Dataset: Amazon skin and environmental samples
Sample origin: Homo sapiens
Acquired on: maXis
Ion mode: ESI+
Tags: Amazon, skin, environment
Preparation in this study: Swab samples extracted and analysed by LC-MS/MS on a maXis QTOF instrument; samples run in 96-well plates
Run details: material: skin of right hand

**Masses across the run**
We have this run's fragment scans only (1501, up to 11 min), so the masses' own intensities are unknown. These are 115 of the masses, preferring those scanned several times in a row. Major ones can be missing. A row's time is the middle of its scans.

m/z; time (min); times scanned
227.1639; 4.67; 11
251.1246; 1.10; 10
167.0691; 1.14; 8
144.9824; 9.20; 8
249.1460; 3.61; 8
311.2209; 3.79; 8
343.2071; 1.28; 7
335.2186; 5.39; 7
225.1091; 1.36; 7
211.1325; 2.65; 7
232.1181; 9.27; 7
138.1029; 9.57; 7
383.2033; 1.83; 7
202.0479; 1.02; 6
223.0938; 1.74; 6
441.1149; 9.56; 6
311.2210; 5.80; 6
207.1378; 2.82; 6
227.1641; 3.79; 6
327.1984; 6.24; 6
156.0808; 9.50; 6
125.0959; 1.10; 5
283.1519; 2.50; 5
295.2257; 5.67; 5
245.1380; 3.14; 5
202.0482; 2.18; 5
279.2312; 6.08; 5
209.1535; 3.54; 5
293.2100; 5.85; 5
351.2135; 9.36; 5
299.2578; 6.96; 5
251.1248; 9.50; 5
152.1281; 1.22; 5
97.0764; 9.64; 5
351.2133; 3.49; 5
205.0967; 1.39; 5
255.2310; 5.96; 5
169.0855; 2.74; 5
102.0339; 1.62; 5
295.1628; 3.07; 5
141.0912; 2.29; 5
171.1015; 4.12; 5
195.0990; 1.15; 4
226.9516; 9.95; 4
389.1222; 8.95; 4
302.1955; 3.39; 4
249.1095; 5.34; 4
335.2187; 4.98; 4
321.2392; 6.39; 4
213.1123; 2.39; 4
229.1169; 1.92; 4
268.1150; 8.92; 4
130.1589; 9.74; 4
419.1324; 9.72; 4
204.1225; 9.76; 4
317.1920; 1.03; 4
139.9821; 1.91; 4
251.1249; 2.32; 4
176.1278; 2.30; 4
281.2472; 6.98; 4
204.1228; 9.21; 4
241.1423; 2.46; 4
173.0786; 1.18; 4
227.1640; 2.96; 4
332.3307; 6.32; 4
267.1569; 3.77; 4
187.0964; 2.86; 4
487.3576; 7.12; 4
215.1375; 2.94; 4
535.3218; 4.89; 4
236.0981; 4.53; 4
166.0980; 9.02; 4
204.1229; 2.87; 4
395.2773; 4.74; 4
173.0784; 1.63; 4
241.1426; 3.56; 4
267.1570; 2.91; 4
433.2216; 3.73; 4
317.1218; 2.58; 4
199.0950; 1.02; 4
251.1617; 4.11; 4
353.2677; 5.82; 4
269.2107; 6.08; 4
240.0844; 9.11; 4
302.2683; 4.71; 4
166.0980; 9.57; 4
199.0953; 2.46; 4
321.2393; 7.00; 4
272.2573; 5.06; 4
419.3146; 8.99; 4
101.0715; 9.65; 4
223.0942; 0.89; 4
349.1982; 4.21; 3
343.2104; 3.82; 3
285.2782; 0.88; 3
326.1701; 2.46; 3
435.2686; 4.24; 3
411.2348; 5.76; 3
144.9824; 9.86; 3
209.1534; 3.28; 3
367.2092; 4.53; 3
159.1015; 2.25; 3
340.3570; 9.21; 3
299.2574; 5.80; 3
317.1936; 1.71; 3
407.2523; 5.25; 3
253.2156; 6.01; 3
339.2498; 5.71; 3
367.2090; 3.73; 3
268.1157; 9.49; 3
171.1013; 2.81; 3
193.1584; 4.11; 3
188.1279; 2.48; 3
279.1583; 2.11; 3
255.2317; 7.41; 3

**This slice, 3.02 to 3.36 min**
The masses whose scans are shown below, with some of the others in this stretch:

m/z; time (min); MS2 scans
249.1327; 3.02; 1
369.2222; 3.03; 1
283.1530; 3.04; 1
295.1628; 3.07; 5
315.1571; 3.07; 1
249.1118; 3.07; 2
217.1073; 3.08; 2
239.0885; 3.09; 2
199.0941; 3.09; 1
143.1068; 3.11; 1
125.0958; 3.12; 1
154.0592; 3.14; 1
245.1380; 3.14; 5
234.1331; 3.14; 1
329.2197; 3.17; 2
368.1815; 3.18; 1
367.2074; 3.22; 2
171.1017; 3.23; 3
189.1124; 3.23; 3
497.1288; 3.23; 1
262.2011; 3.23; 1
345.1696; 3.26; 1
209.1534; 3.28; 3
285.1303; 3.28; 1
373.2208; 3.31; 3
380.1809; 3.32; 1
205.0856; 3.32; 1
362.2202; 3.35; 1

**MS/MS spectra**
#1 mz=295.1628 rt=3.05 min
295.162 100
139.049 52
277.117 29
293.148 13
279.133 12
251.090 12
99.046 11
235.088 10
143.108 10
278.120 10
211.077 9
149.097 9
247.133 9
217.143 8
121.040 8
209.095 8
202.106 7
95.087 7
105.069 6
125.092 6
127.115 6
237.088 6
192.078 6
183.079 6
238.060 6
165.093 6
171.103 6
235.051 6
Low-mass fragments fit 139.049 C6H7N2O2+.

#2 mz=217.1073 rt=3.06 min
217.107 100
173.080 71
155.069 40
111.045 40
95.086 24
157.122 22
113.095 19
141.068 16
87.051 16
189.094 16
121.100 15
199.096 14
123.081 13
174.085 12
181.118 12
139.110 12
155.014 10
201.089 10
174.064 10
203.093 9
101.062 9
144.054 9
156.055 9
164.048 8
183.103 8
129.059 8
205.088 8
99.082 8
Neutral losses: H2O to 199.096. Best ion formula, uncertain: C10H17O5+.

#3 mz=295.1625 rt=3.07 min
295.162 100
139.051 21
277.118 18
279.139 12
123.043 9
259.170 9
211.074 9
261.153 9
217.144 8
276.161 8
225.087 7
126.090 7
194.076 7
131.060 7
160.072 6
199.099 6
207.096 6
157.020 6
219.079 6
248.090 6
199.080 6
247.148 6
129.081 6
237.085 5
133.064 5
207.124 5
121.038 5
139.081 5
Unassigned.

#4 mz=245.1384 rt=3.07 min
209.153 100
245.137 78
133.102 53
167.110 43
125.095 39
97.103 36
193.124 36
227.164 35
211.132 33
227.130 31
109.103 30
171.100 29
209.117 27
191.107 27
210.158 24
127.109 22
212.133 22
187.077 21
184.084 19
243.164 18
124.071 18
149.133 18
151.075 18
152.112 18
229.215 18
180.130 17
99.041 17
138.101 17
Neutral losses: 2 H2O to 209.117, 3 H2O to 191.107. Best ion formula, uncertain: C12H21O5+. This scan alone may not settle the call. Much of the strong signal is not assigned to this ion.

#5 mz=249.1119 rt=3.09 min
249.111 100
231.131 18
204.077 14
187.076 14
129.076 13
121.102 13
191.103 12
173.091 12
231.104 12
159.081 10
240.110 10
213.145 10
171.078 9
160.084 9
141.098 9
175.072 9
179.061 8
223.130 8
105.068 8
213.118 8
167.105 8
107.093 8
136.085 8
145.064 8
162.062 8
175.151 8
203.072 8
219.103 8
Assigned product ions: 187.076 C12H11O2+, 159.081 C11H11O+, 121.102 C9H13+. Best ion formula, uncertain: C14H17O4+.

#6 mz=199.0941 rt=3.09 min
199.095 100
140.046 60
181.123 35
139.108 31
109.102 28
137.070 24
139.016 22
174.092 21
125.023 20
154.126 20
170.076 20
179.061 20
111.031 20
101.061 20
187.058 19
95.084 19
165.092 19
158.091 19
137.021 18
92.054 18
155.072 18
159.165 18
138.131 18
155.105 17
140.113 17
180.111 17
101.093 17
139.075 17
Not annotated.

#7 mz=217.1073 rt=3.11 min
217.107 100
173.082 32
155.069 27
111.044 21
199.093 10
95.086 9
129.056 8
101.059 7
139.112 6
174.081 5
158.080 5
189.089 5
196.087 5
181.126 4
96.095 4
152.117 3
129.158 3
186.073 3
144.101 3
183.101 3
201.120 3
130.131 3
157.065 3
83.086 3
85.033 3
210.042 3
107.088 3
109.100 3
Best ion formula, uncertain: C10H17O5+.

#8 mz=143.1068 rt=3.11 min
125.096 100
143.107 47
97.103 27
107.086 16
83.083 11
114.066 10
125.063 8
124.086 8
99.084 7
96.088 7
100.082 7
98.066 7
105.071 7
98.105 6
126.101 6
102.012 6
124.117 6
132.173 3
Neutral losses: H2O to 125.096, 2 H2O to 107.086. Ion C8H15O2+, likely [M+H]+ of C8H14O2; structure open. This scan alone may not settle the call.
Structure candidates for C8H14O2 [M+H]+, most likely first: gamma-Octanolactone, CCCCC1CCC(=O)O1 (0.09) | 3,6-Octanedione, CCC(=O)CCC(=O)CC (0.04) | 6-methylheptane-2,5-dione, CC(=O)CCC(=O)C(C)C (0.03) | 3-methylheptane-2,6-dione, CC(=O)CCC(C)C(C)=O (0.03) | 2,5-Octanedione, CCCC(=O)CCC(C)=O (0.03) | something else (0.78)

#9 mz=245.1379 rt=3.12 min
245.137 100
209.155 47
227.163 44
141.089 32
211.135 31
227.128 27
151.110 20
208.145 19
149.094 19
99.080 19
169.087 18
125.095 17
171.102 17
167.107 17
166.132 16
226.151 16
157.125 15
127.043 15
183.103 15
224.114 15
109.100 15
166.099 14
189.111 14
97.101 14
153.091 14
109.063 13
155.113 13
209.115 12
Neutral losses: H2O to 227.128, 2 H2O to 209.115, C6H10O4 to 99.080. Best ion formula, uncertain: C12H21O5+. This scan alone may not settle the call. Much of the strong signal is not assigned to this ion.

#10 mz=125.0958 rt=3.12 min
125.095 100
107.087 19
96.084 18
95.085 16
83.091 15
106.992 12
Neutral losses: CH2O to 95.085. Best ion formula, uncertain: C8H13O+.

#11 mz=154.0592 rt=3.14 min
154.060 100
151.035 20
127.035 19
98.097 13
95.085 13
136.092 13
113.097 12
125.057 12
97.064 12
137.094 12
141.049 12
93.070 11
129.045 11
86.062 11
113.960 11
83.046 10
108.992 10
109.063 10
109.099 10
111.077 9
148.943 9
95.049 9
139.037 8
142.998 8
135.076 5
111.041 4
Not annotated.

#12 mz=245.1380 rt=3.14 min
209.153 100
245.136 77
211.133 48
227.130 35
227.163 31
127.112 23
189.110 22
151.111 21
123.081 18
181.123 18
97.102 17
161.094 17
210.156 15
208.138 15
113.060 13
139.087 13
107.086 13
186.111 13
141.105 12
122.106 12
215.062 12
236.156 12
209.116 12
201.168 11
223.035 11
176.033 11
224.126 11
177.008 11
Neutral losses: 2 H2O to 209.116, CH2O2 + H2O to 181.123. Low-mass fragments fit 123.081 C8H11O+, 107.086 C8H11+, 97.102 C7H13+.

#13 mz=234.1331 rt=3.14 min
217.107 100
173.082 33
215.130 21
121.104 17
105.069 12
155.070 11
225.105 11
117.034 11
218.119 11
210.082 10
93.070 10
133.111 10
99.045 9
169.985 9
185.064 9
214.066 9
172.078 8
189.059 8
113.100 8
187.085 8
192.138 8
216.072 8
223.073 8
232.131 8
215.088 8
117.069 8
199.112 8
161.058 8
Neutral losses: NH3 to 217.107. Peaks explained: 217.107 C10H17O5+, 173.082 C8H13O4+, 155.070 C8H11O3+, 117.034 C8H5O+, 105.069 C8H9+, 93.070 C7H9+. Best ion formula, uncertain: C10H20NO5+.

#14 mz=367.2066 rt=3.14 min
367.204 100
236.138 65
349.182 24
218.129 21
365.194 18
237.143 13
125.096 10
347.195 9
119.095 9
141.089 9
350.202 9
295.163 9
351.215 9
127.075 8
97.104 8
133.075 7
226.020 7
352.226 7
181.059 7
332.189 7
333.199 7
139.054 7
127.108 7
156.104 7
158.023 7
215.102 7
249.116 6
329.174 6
Low-mass fragments fit 133.075 C8H9N2+, 125.096 C8H13O+.

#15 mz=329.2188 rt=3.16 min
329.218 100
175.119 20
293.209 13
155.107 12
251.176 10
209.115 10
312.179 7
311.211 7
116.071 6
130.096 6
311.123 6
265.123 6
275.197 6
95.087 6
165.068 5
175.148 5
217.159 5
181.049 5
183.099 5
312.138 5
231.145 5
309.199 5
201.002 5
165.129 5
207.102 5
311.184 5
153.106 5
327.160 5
Best ion formula, uncertain: C15H29N4O4+. This scan alone may not settle the call.

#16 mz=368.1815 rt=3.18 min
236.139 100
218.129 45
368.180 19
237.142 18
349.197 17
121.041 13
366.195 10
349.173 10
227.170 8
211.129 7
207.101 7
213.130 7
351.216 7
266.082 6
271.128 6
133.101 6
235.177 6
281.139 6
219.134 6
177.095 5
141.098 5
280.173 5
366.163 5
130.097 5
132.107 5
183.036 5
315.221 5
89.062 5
Neutral losses: C5H8O4 to 236.139. Fragment formulas: 271.128 C12H19N2O5+, 236.139 C12H18N3O2+, 218.129 C12H16N3O+, 211.129 C7H19N2O5+, 207.101 C12H15O3+, 133.101 C10H13+. Best ion formula, uncertain: C17H26N3O6+.

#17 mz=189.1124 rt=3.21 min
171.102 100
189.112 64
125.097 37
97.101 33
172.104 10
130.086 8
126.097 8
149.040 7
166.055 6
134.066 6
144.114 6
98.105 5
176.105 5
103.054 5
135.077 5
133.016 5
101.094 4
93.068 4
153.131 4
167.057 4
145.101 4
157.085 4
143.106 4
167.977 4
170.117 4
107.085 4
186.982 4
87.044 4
Fragments: 171.102 C9H15O3+, 125.097 C8H13O+. Ion C9H17O4+, likely [M+H]+ of C9H16O4; structure open.
Structure candidates for C9H16O4 [M+H]+, most likely first: Azelaic acid, O=C(O)CCCCCCCC(=O)O (0.16) | something else (0.84)

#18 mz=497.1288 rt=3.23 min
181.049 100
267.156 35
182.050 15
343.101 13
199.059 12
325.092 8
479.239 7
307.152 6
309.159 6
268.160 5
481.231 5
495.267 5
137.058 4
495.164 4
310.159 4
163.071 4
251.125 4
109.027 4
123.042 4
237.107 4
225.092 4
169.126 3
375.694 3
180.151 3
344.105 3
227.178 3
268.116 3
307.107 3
Best ion formula, uncertain: C22H25O13+. This scan alone may not settle the call.
Structure candidates for C22H24O13 [M+H]+, most likely first: COc1cc(C(=O)OCC2OC(Oc3ccc(O)c(C(=O)O)c3)C(O)C(O)C2O)cc(OC)c1O (0.09) | COc1cc(C(=O)OCC2OC(Oc3cc(C(=O)O)ccc3O)C(O)C(O)C2O)cc(OC)c1O (0.04) | something else (0.87)

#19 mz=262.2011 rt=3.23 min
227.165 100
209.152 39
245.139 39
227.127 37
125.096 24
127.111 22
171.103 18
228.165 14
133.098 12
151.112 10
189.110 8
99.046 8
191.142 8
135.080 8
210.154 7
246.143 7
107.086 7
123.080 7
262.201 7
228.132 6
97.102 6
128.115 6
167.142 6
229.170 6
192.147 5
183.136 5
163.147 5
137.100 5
Neutral losses: H2O + NH3 to 227.165. Best ion formula, uncertain: C13H28NO4+. This scan alone may not settle the call.

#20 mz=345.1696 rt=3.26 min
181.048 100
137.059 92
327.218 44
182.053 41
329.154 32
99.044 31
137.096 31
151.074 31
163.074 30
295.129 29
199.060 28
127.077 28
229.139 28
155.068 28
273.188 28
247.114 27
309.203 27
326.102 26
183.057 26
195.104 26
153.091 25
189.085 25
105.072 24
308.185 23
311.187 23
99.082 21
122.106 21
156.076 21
Ion formula C20H25O5+; adduct and structure open. This scan alone may not settle the call. Much of the strong signal is not assigned to this ion.

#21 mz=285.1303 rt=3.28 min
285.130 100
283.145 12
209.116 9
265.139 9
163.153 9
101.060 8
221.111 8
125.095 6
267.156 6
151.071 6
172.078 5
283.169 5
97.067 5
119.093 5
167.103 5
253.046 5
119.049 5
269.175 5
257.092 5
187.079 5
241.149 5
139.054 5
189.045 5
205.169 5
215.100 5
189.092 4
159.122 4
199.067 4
Best ion formula, uncertain: C12H22NaO6+. Another ion of the same compound would help confirm this.

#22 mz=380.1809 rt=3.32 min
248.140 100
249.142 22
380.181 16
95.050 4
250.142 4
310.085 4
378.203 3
Neutral losses: C5H8O4 to 248.140. [M+H]+ of C18H25N3O6; best candidate, uncertain: CCCCCC(=O)Cc1cnc2ccn(C3OC(CO)C(O)C3O)c(=O)n12.
Structure candidates for C18H25N3O6 [M+H]+, most likely first: CCCCCC(=O)Cc1cnc2ccn(C3OC(CO)C(O)C3O)c(=O)n12 (0.57) | something else (0.43)

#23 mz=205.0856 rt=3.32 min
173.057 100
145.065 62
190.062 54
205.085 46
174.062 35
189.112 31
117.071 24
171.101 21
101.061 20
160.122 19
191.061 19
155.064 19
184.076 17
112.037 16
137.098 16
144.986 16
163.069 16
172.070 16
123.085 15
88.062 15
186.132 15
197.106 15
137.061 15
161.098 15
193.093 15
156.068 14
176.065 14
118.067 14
Neutral losses: C2H4O2 to 145.065. Best ion formula, uncertain: C12H13O3+. Much of the strong signal is not assigned to this ion.

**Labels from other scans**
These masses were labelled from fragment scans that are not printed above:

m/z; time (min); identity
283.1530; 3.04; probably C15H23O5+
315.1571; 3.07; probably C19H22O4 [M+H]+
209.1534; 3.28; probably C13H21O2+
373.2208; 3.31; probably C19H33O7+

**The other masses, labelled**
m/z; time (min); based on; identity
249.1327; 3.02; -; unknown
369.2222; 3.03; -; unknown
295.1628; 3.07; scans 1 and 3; unknown
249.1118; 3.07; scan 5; tentatively C14H17O4+
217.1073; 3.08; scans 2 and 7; tentatively C10H17O5+
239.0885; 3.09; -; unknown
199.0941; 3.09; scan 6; unknown
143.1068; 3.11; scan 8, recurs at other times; probably C8H14O2 [M+H]+ (perhaps background, or a peak's tail)
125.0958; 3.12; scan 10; tentatively C8H13O+
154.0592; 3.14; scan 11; unknown
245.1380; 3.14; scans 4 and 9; tentatively C12H21O5+ (the spectrum may be mixed)
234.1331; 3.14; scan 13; tentatively C10H20NO5+
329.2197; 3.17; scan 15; tentatively C15H29N4O4+
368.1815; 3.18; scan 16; tentatively C17H26N3O6+
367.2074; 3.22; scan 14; unknown
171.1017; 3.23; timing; probably [M+H-H2O]+ of the molecule that gives 189.1124 (C9H16O4)
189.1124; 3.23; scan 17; probably C9H16O4 [M+H]+
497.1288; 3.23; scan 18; tentatively C22H25O13+
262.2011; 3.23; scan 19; tentatively C13H28NO4+
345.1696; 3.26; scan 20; probably C20H25O5+ (the spectrum may be mixed)
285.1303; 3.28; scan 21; tentatively C12H22NaO6+
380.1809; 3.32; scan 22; tentatively CCCCCC(=O)Cc1cnc2ccn(C3OC(CO)C(O)C3O)c(=O)n12, C18H25N3O6 [M+H]+
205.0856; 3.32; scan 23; tentatively C12H13O3+ (the spectrum may be mixed)
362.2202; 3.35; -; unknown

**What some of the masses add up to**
- At 3.23 min, 2 masses probably come from one molecule, C9H16O4: 189.1124 [M+H]+ and 171.1017 [M+H-H2O]+.